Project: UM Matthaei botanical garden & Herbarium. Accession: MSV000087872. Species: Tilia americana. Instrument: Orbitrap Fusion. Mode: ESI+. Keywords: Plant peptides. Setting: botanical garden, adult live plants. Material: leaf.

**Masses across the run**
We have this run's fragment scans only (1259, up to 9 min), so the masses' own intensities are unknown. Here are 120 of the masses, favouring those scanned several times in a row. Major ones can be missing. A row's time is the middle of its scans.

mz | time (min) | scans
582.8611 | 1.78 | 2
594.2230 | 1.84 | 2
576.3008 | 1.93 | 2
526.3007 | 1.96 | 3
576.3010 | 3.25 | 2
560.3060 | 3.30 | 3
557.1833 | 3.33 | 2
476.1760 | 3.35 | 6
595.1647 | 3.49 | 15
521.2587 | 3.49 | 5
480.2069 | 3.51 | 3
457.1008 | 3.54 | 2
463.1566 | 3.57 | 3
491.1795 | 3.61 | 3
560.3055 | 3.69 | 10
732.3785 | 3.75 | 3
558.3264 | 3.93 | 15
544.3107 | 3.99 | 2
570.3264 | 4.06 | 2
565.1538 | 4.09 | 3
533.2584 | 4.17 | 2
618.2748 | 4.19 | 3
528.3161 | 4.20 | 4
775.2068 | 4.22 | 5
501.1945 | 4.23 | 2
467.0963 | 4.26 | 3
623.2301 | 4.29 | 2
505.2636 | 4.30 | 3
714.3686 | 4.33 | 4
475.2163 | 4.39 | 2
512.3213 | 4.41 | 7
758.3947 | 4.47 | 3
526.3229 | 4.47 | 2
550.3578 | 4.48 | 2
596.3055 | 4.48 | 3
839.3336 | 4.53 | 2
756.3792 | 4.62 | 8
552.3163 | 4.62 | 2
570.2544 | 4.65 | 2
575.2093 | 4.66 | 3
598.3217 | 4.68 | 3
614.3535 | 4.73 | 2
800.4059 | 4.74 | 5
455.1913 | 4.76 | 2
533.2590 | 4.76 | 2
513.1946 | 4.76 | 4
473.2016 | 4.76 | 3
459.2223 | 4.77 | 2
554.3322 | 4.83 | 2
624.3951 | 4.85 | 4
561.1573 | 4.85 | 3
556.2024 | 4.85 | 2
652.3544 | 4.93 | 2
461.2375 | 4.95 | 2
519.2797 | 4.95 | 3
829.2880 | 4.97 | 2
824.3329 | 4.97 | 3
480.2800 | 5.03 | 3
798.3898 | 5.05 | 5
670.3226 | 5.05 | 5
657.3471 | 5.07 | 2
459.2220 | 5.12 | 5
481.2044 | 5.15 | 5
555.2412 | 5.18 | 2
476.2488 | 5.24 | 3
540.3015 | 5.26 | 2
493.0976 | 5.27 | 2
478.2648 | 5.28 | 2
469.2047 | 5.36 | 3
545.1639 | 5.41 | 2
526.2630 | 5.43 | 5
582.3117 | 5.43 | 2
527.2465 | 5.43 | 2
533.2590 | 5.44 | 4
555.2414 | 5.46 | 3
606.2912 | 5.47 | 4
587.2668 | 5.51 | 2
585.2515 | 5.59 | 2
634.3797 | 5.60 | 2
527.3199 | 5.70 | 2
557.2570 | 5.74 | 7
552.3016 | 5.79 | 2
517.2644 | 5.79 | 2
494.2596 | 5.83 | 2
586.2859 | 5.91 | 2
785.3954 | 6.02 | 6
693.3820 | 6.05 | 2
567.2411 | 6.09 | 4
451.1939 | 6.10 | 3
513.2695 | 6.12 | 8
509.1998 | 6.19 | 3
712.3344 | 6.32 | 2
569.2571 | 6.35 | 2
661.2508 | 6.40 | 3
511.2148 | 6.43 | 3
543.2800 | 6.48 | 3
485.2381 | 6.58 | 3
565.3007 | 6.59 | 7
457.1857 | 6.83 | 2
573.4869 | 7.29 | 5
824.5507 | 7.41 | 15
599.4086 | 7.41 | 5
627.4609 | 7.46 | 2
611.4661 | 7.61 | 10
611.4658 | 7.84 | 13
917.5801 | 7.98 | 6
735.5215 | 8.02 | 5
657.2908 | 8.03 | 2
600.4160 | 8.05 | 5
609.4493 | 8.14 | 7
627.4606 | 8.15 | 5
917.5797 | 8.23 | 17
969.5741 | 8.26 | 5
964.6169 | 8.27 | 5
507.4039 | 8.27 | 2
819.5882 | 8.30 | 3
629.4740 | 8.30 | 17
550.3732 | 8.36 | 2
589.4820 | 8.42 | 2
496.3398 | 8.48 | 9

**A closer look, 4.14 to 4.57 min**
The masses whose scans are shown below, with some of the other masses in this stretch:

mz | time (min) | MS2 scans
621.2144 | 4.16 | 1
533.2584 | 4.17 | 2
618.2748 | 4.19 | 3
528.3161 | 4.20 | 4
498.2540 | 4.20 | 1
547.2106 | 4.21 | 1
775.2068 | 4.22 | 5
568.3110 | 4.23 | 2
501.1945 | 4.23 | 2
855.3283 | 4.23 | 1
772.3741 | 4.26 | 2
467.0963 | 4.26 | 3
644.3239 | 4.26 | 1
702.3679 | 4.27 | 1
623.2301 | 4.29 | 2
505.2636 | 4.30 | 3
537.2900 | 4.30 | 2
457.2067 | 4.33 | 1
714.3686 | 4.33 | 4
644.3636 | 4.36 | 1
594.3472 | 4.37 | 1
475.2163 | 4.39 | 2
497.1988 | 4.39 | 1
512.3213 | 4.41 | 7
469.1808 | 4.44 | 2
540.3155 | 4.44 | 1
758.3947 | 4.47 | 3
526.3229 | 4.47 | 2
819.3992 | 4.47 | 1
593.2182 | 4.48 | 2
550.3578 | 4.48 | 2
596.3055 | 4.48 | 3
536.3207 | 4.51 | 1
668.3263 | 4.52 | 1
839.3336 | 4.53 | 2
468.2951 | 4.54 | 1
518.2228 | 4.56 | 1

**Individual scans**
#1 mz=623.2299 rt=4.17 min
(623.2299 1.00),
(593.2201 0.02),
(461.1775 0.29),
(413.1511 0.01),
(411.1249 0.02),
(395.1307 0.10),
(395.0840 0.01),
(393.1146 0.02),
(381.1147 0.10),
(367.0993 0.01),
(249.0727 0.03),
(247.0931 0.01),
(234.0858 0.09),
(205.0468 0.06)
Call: Ion C28H40NaO14+, likely [M+Na]+ of C28H40O14; structure open. Likely class: Lignan glycosides.
Peak formulas, by exact mass: 205.0468 = C9H10NaO4+; 234.0858 = C11H15NaO4+•; 249.0727 = C11H14NaO5+; 381.1147 = C16H22NaO9+; 393.1146 = C17H22NaO9+; 395.1307 = C17H24NaO9+; 411.1249 = C17H24NaO10+; 461.1775 = C22H30NaO9+; 593.2201 = C27H38NaO13+ (CH2O lost); 623.2299 = precursor
Candidates for C28H40O14 [M+Na]+, with the chance of each: COc1cc(CCCO)cc(OC)c1OC(CO)C(O)c1cc(OC)c(OC2OC(CO)C(O)C(O)C2O)c(OC)c1 (in silico) 0.16; something else 0.84

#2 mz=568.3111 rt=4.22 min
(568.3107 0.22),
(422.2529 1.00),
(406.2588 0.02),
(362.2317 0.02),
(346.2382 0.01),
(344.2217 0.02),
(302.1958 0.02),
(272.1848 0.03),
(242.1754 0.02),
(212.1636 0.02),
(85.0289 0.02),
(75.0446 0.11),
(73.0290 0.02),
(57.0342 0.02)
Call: Best ion formula, uncertain: C29H46NO10+.
Peak formulas, by exact mass: 75.0446 = C3H7O2+; 422.2529 = C23H36NO6+; 568.3107 = precursor

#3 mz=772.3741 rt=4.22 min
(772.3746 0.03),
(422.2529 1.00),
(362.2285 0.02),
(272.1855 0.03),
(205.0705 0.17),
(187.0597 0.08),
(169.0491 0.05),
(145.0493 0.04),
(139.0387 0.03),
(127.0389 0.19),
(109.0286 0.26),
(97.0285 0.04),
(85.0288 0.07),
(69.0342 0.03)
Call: Best ion formula, uncertain: C37H58NO16+.
Peak formulas, by exact mass: 85.0288 = C4H5O2+; 97.0285 = C5H5O2+; 109.0286 = C6H5O2+; 127.0389 = C6H7O3+; 145.0493 = C6H9O4+; 169.0491 = C8H9O4+; 187.0597 = C8H11O5+; 205.0705 = C8H13O6+; 422.2529 = C23H36NO6+; 772.3746 = precursor

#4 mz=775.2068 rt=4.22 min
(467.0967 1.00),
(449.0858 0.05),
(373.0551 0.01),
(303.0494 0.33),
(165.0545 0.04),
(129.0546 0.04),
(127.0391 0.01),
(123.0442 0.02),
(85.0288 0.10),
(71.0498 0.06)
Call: Ion C36H39O19+, likely [M+H]+ of C36H38O19; structure open.
Peak formulas, by exact mass: 71.0498 = C4H7O+; 85.0288 = C4H5O2+; 303.0494 = C15H11O7+; 449.0858 = C24H17O9+; 467.0967 = C24H19O10+

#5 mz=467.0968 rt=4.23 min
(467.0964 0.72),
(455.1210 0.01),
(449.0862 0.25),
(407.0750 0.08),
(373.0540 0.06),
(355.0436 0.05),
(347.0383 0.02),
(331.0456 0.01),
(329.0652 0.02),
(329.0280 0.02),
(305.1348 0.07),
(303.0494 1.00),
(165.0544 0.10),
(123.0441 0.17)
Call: Ion C24H19O10+, likely [M+H]+ of C24H18O10; structure open. Likely class: Diarylheptanoids.
Peak formulas, by exact mass: 123.0441 = C7H7O2+; 165.0544 = C9H9O3+; 303.0494 = C15H11O7+; 355.0436 = C18H11O8+; 373.0540 = C18H13O9+ (C6H6O lost); 407.0750 = C22H15O8+ (C2H4O2 lost); 449.0862 = C24H17O9+ (H2O lost); 467.0964 = precursor
Candidates for C24H18O10 [M+H]+, with the chance of each: O=C(O)CC(c1ccccc1O)c1c(O)cc(O)c2c(=O)c(O)c(-c3ccc(O)c(O)c3)oc12 (in silico) 0.11; something else 0.89

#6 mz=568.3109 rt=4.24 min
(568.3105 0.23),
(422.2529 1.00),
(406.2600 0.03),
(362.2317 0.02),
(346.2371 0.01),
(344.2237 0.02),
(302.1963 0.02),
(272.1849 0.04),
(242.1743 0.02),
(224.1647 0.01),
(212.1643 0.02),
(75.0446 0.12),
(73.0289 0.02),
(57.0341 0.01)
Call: Best ion formula, uncertain: C29H46NO10+.
Peak formulas, by exact mass: 75.0446 = C3H7O2+; 272.1849 = C14H26NO4+; 422.2529 = C23H36NO6+; 568.3105 = precursor

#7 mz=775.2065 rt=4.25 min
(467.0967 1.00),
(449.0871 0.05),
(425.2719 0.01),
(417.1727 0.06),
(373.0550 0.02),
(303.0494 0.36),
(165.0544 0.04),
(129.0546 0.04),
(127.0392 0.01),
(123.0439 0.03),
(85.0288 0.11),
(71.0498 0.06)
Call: Ion C36H39O19+, likely [M+H]+ of C36H38O19; structure open.
Peak formulas, by exact mass: 71.0498 = C4H7O+; 85.0288 = C4H5O2+; 165.0544 = C9H9O3+; 303.0494 = C15H11O7+; 449.0871 = C24H17O9+; 467.0967 = C24H19O10+

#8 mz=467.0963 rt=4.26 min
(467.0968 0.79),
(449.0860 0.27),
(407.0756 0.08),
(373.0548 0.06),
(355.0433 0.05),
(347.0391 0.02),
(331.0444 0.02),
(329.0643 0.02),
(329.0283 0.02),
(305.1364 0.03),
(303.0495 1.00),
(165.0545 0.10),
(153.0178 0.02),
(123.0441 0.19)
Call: Ion C24H19O10+, likely [M+H]+ of C24H18O10; structure open. Likely class: Diarylheptanoids.
Peak formulas, by exact mass: 123.0441 = C7H7O2+; 165.0545 = C9H9O3+; 303.0495 = C15H11O7+; 355.0433 = C18H11O8+; 373.0548 = C18H13O9+ (C6H6O lost); 407.0756 = C22H15O8+ (C2H4O2 lost); 449.0860 = C24H17O9+ (H2O lost); 467.0968 = precursor
Candidates for C24H18O10 [M+H]+, with the chance of each: O=C(O)CC(c1ccccc1O)c1c(O)cc(O)c2c(=O)c(O)c(-c3ccc(O)c(O)c3)oc12 (in silico) 0.11; something else 0.89

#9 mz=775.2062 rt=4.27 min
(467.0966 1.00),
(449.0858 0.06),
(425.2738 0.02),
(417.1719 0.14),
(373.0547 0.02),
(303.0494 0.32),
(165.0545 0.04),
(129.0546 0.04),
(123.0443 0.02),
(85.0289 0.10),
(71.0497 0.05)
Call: Ion C36H39O19+, likely [M+H]+ of C36H38O19; structure open.
Peak formulas, by exact mass: 71.0497 = C4H7O+; 85.0289 = C4H5O2+; 303.0494 = C15H11O7+; 417.1719 = C26H25O5+; 449.0858 = C24H17O9+; 467.0966 = C24H19O10+

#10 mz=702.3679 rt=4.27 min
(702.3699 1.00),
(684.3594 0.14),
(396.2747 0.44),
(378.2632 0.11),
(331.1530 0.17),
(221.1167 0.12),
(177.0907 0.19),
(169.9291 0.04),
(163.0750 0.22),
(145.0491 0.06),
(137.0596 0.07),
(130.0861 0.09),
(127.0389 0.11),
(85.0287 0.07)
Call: Tentative formulas, best first: C34H56NO14+ 0.77. Assuming C34H56NO14+: fragment formulas: 684.3594 C34H54NO13+, 396.2747 C22H38NO5+, 378.2632 C22H36NO4+, 331.1530 C19H23O5+, 221.1167 C13H17O3+, 177.0907 C11H13O2+, 163.0750 C10H11O2+, 145.0491 C6H9O4+, 137.0596 C8H9O2+, 130.0861 C6H12NO2+, 127.0389 C6H7O3+, 85.0287 C4H5O2+. Mass differences fit H2O to 684.3594, C12H20O10 to 378.2632.

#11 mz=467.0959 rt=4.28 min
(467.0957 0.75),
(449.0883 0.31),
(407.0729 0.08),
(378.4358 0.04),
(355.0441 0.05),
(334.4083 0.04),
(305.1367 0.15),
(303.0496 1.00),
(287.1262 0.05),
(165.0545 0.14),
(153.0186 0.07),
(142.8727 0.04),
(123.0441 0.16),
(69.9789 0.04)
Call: Ion C24H19O10+, likely [M+H]+ of C24H18O10; structure open. Likely class: Diarylheptanoids.
Peak formulas, by exact mass: 123.0441 = C7H7O2+; 153.0186 = C7H5O4+; 165.0545 = C9H9O3+; 303.0496 = C15H11O7+; 355.0441 = C18H11O8+; 449.0883 = C24H17O9+ (H2O lost); 467.0957 = precursor
Candidates for C24H18O10 [M+H]+, with the chance of each: O=C(O)CC(c1ccccc1O)c1c(O)cc(O)c2c(=O)c(O)c(-c3ccc(O)c(O)c3)oc12 (in silico) 0.11; something else 0.89

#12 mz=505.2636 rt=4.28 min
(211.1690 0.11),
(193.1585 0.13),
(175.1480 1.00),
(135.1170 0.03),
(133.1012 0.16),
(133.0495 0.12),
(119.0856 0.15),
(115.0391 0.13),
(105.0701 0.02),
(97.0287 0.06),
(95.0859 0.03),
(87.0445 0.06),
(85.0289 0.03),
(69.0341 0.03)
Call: Composition C24H41O11+; not identified further.
Peak formulas, by exact mass: 87.0445 = C4H7O2+; 97.0287 = C5H5O2+; 115.0391 = C5H7O3+; 119.0856 = C9H11+; 133.0495 = C5H9O4+; 133.1012 = C10H13+; 175.1480 = C13H19+; 193.1585 = C13H21O+; 211.1690 = C13H23O2+

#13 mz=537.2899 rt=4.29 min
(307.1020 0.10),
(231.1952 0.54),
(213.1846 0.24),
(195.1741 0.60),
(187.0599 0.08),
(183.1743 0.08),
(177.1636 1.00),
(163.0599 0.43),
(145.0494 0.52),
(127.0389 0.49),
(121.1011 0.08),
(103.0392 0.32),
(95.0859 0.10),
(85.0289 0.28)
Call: Composition C25H45O12+; not identified further.
Peak formulas, by exact mass: 85.0289 = C4H5O2+; 95.0859 = C7H11+; 103.0392 = C4H7O3+; 121.1011 = C9H13+; 127.0389 = C6H7O3+; 145.0494 = C6H9O4+; 163.0599 = C6H11O5+; 177.1636 = C13H21+; 183.1743 = C12H23O+; 187.0599 = C8H11O5+; 195.1741 = C13H23O+; 213.1846 = C13H25O2+; 231.1952 = C13H27O3+; 307.1020 = C12H19O9+

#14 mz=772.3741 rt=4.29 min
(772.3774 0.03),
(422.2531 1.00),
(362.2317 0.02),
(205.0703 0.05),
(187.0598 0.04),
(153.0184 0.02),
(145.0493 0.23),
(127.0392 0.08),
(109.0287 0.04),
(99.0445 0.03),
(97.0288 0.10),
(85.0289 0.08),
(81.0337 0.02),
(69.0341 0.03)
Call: Best ion formula, uncertain: C37H58NO16+.
Peak formulas, by exact mass: 85.0289 = C4H5O2+; 97.0288 = C5H5O2+; 109.0287 = C6H5O2+; 127.0392 = C6H7O3+; 145.0493 = C6H9O4+; 205.0703 = C8H13O6+; 422.2531 = C23H36NO6+; 772.3774 = precursor

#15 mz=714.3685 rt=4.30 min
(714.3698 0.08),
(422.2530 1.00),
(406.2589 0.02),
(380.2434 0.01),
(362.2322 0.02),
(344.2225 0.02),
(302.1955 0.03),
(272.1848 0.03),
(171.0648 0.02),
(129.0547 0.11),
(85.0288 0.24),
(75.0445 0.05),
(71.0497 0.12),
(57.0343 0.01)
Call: Tentative formulas, best first: C35H56NO14+ 0.54. Top candidate: [M+NH4]+ of C35H52O14. Assuming C35H56NO14+: assigned ions: 422.2530 C23H36NO6+, 129.0547 C6H9O3+, 85.0288 C4H5O2+, 75.0445 C3H7O2+, 71.0497 C4H7O+.

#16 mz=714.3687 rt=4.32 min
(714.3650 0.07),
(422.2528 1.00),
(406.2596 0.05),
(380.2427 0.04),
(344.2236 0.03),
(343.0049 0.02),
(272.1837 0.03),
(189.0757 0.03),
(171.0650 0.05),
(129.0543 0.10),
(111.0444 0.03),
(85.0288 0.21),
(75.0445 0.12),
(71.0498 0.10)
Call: Tentative formulas, best first: C35H56NO14+ 0.52; C33H57NNaO14+ 0.19. Top candidate: [M+NH4]+ of C35H52O14. Assuming C35H56NO14+: assigned product ions: 422.2528 C23H36NO6+, 406.2596 C23H36NO5+, 380.2427 C21H34NO5+, 171.0650 C8H11O4+, 129.0543 C6H9O3+, 85.0288 C4H5O2+, 75.0445 C3H7O2+, 71.0498 C4H7O+.

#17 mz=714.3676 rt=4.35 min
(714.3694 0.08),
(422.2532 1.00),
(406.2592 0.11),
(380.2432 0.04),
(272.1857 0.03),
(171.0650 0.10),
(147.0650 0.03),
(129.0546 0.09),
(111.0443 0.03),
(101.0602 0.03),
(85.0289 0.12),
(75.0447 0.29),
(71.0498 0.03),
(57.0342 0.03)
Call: Tentative formulas, best first: C35H56NO14+ 0.18. Fragments with one fitting formula: 85.0289 C4H5O2+, 75.0447 C3H7O2+.

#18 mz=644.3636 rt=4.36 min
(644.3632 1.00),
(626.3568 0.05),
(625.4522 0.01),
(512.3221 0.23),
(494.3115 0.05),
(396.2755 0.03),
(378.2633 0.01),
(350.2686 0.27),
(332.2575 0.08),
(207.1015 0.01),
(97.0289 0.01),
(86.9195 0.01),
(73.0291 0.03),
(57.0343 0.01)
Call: Best ion formula, uncertain: C32H54NO12+. This ion alone may not settle the call.
Peak formulas, by exact mass: 57.0343 = C3H5O+; 73.0291 = C3H5O2+; 332.2575 = C21H34NO2+; 350.2686 = C21H36NO3+; 396.2755 = C22H38NO5+; 494.3115 = C27H44NO7+; 512.3221 = C27H46NO8+; 626.3568 = C32H52NO11+ (H2O lost); 644.3632 = precursor

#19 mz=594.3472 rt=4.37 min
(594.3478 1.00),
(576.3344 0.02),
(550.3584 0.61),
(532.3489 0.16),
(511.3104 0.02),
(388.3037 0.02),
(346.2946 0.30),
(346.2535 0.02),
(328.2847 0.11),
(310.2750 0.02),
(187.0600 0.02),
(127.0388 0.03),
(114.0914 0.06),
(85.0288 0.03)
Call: Mass differences fit CO2 to 550.3584. Fragments with one fitting formula: 114.0914 C6H12NO+.

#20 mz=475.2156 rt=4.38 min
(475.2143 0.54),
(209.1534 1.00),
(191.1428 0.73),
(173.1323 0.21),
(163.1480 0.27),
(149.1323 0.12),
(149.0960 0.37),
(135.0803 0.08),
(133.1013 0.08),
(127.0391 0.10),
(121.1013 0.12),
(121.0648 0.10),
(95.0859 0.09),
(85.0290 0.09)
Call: Tentative formulas, best first: C22H35O11+ 0.35. Fragments with one fitting formula: 173.1323 C13H17+, 163.1480 C12H19+, 149.1323 C11H17+, 133.1013 C10H13+, 127.0391 C6H7O3+, 121.1013 C9H13+, 121.0648 C8H9O+, 95.0859 C7H11+, 85.0290 C4H5O2+.

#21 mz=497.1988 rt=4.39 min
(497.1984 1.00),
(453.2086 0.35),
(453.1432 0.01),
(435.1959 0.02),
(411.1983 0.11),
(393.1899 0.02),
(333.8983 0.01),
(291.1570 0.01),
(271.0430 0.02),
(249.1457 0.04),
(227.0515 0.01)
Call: Ion C22H34NaO11+, likely [M+Na]+ of C22H34O11; structure open.
Peak formulas, by exact mass: 249.1457 = C13H22NaO3+; 271.0430 = C9H12NaO8+; 411.1983 = C19H32NaO8+ (C3H2O3 lost); 453.2086 = C21H34NaO9+ (CO2 lost); 497.1984 = precursor

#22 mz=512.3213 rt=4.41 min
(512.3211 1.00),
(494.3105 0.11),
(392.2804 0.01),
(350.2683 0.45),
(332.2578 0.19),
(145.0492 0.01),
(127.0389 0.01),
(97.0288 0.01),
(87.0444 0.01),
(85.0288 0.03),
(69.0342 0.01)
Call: Composition C27H46NO8+; not identified further.
Peak formulas, by exact mass: 85.0288 = C4H5O2+; 332.2578 = C21H34NO2+; 350.2683 = C21H36NO3+; 494.3105 = C27H44NO7+ (H2O lost); 512.3211 = precursor

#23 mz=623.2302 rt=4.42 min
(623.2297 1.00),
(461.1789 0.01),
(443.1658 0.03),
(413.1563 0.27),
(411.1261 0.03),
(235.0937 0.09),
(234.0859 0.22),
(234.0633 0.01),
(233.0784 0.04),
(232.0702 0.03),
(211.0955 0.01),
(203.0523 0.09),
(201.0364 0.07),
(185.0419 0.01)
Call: Ion C28H40NaO14+, likely [M+Na]+ of C28H40O14; structure open.
Peak formulas, by exact mass: 185.0419 = C6H10NaO5+; 201.0364 = C6H10NaO6+; 203.0523 = C6H12NaO6+; 211.0955 = C11H15O4+; 232.0702 = C11H13NaO4+•; 233.0784 = C11H14NaO4+; 234.0859 = C11H15NaO4+•; 235.0937 = C11H16NaO4+; 411.1261 = C17H24NaO10+; 413.1563 = C21H26NaO7+; 443.1658 = C22H28NaO8+; 461.1789 = C22H30NaO9+; 623.2297 = precursor
Candidates for C28H40O14 [M+Na]+, with the chance of each: COc1cc(C(OC2OC(CO)C(O)C(O)C2O)C(CO)Oc2c(OC)cc(CCCO)cc2OC)cc(OC)c1O (in silico) 0.19; something else 0.81

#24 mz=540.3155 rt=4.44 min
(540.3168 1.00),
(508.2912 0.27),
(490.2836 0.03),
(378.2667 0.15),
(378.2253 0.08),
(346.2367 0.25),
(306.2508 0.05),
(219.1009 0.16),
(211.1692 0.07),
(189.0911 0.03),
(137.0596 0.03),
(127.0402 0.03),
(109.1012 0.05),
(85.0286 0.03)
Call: Composition C26H47NNaO9+; not identified further. This ion alone may not settle the call.
Peak formulas, by exact mass: 85.0286 = C4H5O2+; 109.1012 = C8H13+; 137.0596 = C8H9O2+; 189.0911 = C12H13O2+; 211.1692 = C13H23O2+; 219.1009 = C13H15O3+; 346.2367 = C19H33NNaO3+; 378.2253 = C19H33NNaO5+; 540.3168 = precursor

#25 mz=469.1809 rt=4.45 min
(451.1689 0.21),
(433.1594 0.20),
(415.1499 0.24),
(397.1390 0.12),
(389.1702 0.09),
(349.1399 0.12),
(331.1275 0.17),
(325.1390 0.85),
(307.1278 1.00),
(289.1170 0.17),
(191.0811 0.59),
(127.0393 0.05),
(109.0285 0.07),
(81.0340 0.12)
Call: Best ion formula, uncertain: C21H29N2O10+.
Peak formulas, by exact mass: 81.0340 = C5H5O+; 109.0285 = C6H5O2+; 127.0393 = C6H7O3+; 191.0811 = C10H11N2O2+; 289.1170 = C15H17N2O4+; 307.1278 = C15H19N2O5+; 325.1390 = C15H21N2O6+; 331.1275 = C17H19N2O5+; 349.1399 = C17H21N2O6+; 389.1702 = C20H25N2O6+ (CH4O4 lost); 397.1390 = C21H21N2O6+; 415.1499 = C21H23N2O7+ (3 H2O lost); 433.1594 = C21H25N2O8+ (2 H2O lost); 451.1689 = C21H27N2O9+ (H2O lost)

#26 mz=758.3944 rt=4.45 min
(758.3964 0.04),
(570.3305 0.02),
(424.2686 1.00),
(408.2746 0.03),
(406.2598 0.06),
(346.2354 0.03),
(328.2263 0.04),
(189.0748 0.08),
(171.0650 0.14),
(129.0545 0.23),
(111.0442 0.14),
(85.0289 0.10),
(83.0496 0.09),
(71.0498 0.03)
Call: Ion C37H60NO15+, likely [M+H]+ of C37H59NO15; structure open.
Peak formulas, by exact mass: 83.0496 = C5H7O+; 85.0289 = C4H5O2+; 111.0442 = C6H7O2+; 129.0545 = C6H9O3+; 171.0650 = C8H11O4+; 328.2263 = C21H30NO2+; 406.2598 = C23H36NO5+; 424.2686 = C23H38NO6+; 758.3964 = precursor

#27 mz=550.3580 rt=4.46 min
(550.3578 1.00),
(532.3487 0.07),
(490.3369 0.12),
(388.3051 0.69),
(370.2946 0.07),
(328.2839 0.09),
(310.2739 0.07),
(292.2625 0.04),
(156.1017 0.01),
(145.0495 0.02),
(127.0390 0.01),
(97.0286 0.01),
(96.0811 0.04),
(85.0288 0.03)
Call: Ion C27H52NO10+, likely [M+H]+ of C27H51NO10; structure open. Likely class: Fatty Acyls.
Peak formulas, by exact mass: 85.0288 = C4H5O2+; 96.0811 = C6H10N+; 292.2625 = C19H34NO+; 310.2739 = C19H36NO2+; 328.2839 = C19H38NO3+; 370.2946 = C21H40NO4+; 388.3051 = C21H42NO5+; 490.3369 = C25H48NO8+ (C2H4O2 lost); 532.3487 = C27H50NO9+ (H2O lost); 550.3578 = precursor

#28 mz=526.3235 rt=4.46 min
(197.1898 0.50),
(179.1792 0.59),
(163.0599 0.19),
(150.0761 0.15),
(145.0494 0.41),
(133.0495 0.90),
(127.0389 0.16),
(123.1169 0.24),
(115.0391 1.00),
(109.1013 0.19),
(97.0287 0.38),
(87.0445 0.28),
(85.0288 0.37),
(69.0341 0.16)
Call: Tentatively CC(O)CCC1C(C)CC(OC2OC(COC3OCC(O)(CO)C3O)C(O)C(O)C2O)CC1(C)C or a related isomer (C24H44O11, [M+NH4]+).
Peak formulas, by exact mass: 69.0341 = C4H5O+; 85.0288 = C4H5O2+; 87.0445 = C4H7O2+; 97.0287 = C5H5O2+; 109.1013 = C8H13+; 115.0391 = C5H7O3+; 123.1169 = C9H15+; 127.0389 = C6H7O3+; 133.0495 = C5H9O4+; 145.0494 = C6H9O4+; 150.0761 = C5H12NO4+; 163.0599 = C6H11O5+; 179.1792 = C13H23+; 197.1898 = C13H25O+

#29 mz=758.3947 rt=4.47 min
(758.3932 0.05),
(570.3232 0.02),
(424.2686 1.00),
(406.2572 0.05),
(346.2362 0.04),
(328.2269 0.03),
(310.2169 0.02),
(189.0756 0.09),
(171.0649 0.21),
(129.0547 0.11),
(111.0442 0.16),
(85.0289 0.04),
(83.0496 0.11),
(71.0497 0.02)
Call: Ion C37H60NO15+, likely [M+H]+ of C37H59NO15; structure open.
Peak formulas, by exact mass: 83.0496 = C5H7O+; 111.0442 = C6H7O2+; 129.0547 = C6H9O3+; 171.0649 = C8H11O4+; 189.0756 = C8H13O5+; 406.2572 = C23H36NO5+; 424.2686 = C23H38NO6+; 758.3932 = precursor

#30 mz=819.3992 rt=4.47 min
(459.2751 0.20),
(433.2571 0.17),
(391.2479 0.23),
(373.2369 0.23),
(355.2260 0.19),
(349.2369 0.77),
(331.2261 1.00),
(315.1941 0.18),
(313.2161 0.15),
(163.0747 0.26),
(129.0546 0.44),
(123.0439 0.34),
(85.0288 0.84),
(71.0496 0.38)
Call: Ion C39H63O18+, likely [M+H]+ of C39H62O18; structure open.
Peak formulas, by exact mass: 71.0496 = C4H7O+; 85.0288 = C4H5O2+; 123.0439 = C7H7O2+; 129.0546 = C6H9O3+; 163.0747 = C10H11O2+; 313.2161 = C21H29O2+; 315.1941 = C20H27O3+; 331.2261 = C21H31O3+; 349.2369 = C21H33O4+; 355.2260 = C23H31O3+; 373.2369 = C23H33O4+; 391.2479 = C23H35O5+; 433.2571 = C25H37O6+; 459.2751 = C27H39O6+

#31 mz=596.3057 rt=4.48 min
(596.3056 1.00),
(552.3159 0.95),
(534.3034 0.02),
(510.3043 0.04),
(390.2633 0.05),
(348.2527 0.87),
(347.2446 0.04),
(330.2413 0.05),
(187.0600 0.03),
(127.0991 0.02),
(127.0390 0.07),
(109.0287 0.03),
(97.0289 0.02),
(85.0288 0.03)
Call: Tentative formulas, best first: C30H46NO11+ 0.69. Assuming C30H46NO11+: fragment formulas: 552.3159 C29H46NO9+, 390.2633 C23H36NO4+, 348.2527 C21H34NO3+, 330.2413 C21H32NO2+, 127.0390 C6H7O3+. Mass differences fit CO2 to 552.3159.

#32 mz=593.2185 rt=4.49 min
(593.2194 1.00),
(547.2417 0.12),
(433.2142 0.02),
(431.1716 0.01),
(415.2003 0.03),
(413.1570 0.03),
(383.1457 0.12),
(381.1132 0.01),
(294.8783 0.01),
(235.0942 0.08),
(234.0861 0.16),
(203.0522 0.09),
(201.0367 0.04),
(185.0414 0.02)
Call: Tentatively Rourinoside, COc1cc(C(OC2OC(CO)C(O)C(O)C2O)C(CO)Oc2c(OC)cc(CCCO)cc2OC)ccc1O or a related isomer (C27H38O13, [M+Na]+). Likely class: Lignan glycosides.
Peak formulas, by exact mass: 185.0414 = C6H10NaO5+; 201.0367 = C6H10NaO6+; 203.0522 = C6H12NaO6+; 234.0861 = C11H15NaO4+•; 235.0942 = C11H16NaO4+; 383.1457 = C20H24NaO6+; 413.1570 = C21H26NaO7+; 431.1716 = C23H27O8+; 593.2194 = precursor
Candidates for C27H38O13 [M+Na]+, with the chance of each: Rourinoside, COc1cc(C(OC2OC(CO)C(O)C(O)C2O)C(CO)Oc2c(OC)cc(CCCO)cc2OC)ccc1O 0.42; something else 0.58

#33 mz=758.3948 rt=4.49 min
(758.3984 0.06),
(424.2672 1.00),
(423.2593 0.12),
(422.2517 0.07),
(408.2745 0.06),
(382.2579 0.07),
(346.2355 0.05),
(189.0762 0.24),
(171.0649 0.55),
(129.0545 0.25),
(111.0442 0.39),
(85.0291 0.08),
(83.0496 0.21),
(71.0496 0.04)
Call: Best ion formula, uncertain: C37H60NO15+.
Peak formulas, by exact mass: 83.0496 = C5H7O+; 85.0291 = C4H5O2+; 111.0442 = C6H7O2+; 129.0545 = C6H9O3+; 171.0649 = C8H11O4+; 189.0762 = C8H13O5+; 382.2579 = C21H36NO5+; 408.2745 = C23H38NO5+; 423.2593 = C20H39O9+; 758.3984 = precursor

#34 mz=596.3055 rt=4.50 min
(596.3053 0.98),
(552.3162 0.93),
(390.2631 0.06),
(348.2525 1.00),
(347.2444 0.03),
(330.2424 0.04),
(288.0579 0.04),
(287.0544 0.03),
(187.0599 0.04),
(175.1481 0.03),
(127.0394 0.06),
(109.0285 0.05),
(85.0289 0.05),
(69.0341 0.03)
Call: Tentative formulas, best first: C30H46NO11+ 0.60. Assuming C30H46NO11+: peaks explained: 552.3162 C29H46NO9+, 390.2631 C23H36NO4+, 348.2525 C21H34NO3+, 330.2424 C21H32NO2+, 127.0394 C6H7O3+, 109.0285 C6H5O2+, 85.0289 C4H5O2+. Mass differences fit CO2 to 552.3162.

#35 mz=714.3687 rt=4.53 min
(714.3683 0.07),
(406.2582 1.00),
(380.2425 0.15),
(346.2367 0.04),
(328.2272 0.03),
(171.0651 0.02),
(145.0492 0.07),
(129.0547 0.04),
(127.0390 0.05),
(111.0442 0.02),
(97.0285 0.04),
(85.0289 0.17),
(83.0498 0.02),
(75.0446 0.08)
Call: Tentative formulas, best first: C35H56NO14+ 0.54. Top candidate: [M+NH4]+ of C35H52O14. Assuming C35H56NO14+: assigned ions: 406.2582 C23H36NO5+, 380.2425 C21H34NO5+, 145.0492 C6H9O4+, 129.0547 C6H9O3+, 127.0390 C6H7O3+, 85.0289 C4H5O2+, 75.0446 C3H7O2+.

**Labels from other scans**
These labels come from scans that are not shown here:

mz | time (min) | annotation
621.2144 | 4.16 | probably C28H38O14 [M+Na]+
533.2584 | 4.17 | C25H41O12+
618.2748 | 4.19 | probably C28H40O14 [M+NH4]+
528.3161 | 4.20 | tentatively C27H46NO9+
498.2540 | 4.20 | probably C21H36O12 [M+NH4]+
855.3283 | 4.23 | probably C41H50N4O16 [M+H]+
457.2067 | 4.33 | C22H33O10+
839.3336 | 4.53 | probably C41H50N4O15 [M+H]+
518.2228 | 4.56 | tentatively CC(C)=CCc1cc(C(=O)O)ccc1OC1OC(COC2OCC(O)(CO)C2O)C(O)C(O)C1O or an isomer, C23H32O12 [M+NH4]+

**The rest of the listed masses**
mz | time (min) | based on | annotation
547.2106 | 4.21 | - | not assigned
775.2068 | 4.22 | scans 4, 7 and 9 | probably C36H38O19 [M+H]+
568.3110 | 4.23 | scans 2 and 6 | tentatively C29H46NO10+
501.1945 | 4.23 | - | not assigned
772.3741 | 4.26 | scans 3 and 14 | tentatively C37H58NO16+
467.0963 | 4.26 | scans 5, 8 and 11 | probably C24H18O10 [M+H]+
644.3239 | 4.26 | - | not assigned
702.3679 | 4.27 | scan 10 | not assigned
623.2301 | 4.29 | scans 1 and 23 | probably C28H40O14 [M+Na]+
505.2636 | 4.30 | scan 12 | C24H41O11+
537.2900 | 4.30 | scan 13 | C25H45O12+
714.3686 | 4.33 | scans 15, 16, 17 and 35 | not assigned
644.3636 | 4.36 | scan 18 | tentatively C32H54NO12+
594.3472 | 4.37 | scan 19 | not assigned
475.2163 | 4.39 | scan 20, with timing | probably [M+H]+ of the molecule that gives 497.1988 (C22H34O11)
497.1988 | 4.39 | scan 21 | probably C22H34O11 [M+Na]+
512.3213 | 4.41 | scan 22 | C27H46NO8+
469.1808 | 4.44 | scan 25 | tentatively C21H29N2O10+
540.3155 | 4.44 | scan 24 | probably C26H47NNaO9+
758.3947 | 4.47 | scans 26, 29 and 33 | probably C37H59NO15 [M+H]+
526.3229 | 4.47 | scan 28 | tentatively CC(O)CCC1C(C)CC(OC2OC(COC3OCC(O)(CO)C3O)C(O)C(O)C2O)CC1(C)C or an isomer, C24H44O11 [M+NH4]+
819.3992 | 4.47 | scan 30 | probably C39H62O18 [M+H]+
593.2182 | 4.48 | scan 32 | tentatively Rourinoside or an isomer, C27H38O13 [M+Na]+
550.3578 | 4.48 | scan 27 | probably C27H51NO10 [M+H]+
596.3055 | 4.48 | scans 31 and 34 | not assigned
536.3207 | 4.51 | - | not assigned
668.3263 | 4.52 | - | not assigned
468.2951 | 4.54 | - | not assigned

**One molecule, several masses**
- At 4.39 min, 2 masses probably come from one molecule, C22H34O11: 497.1988 [M+Na]+ and 475.2163 [M+H]+.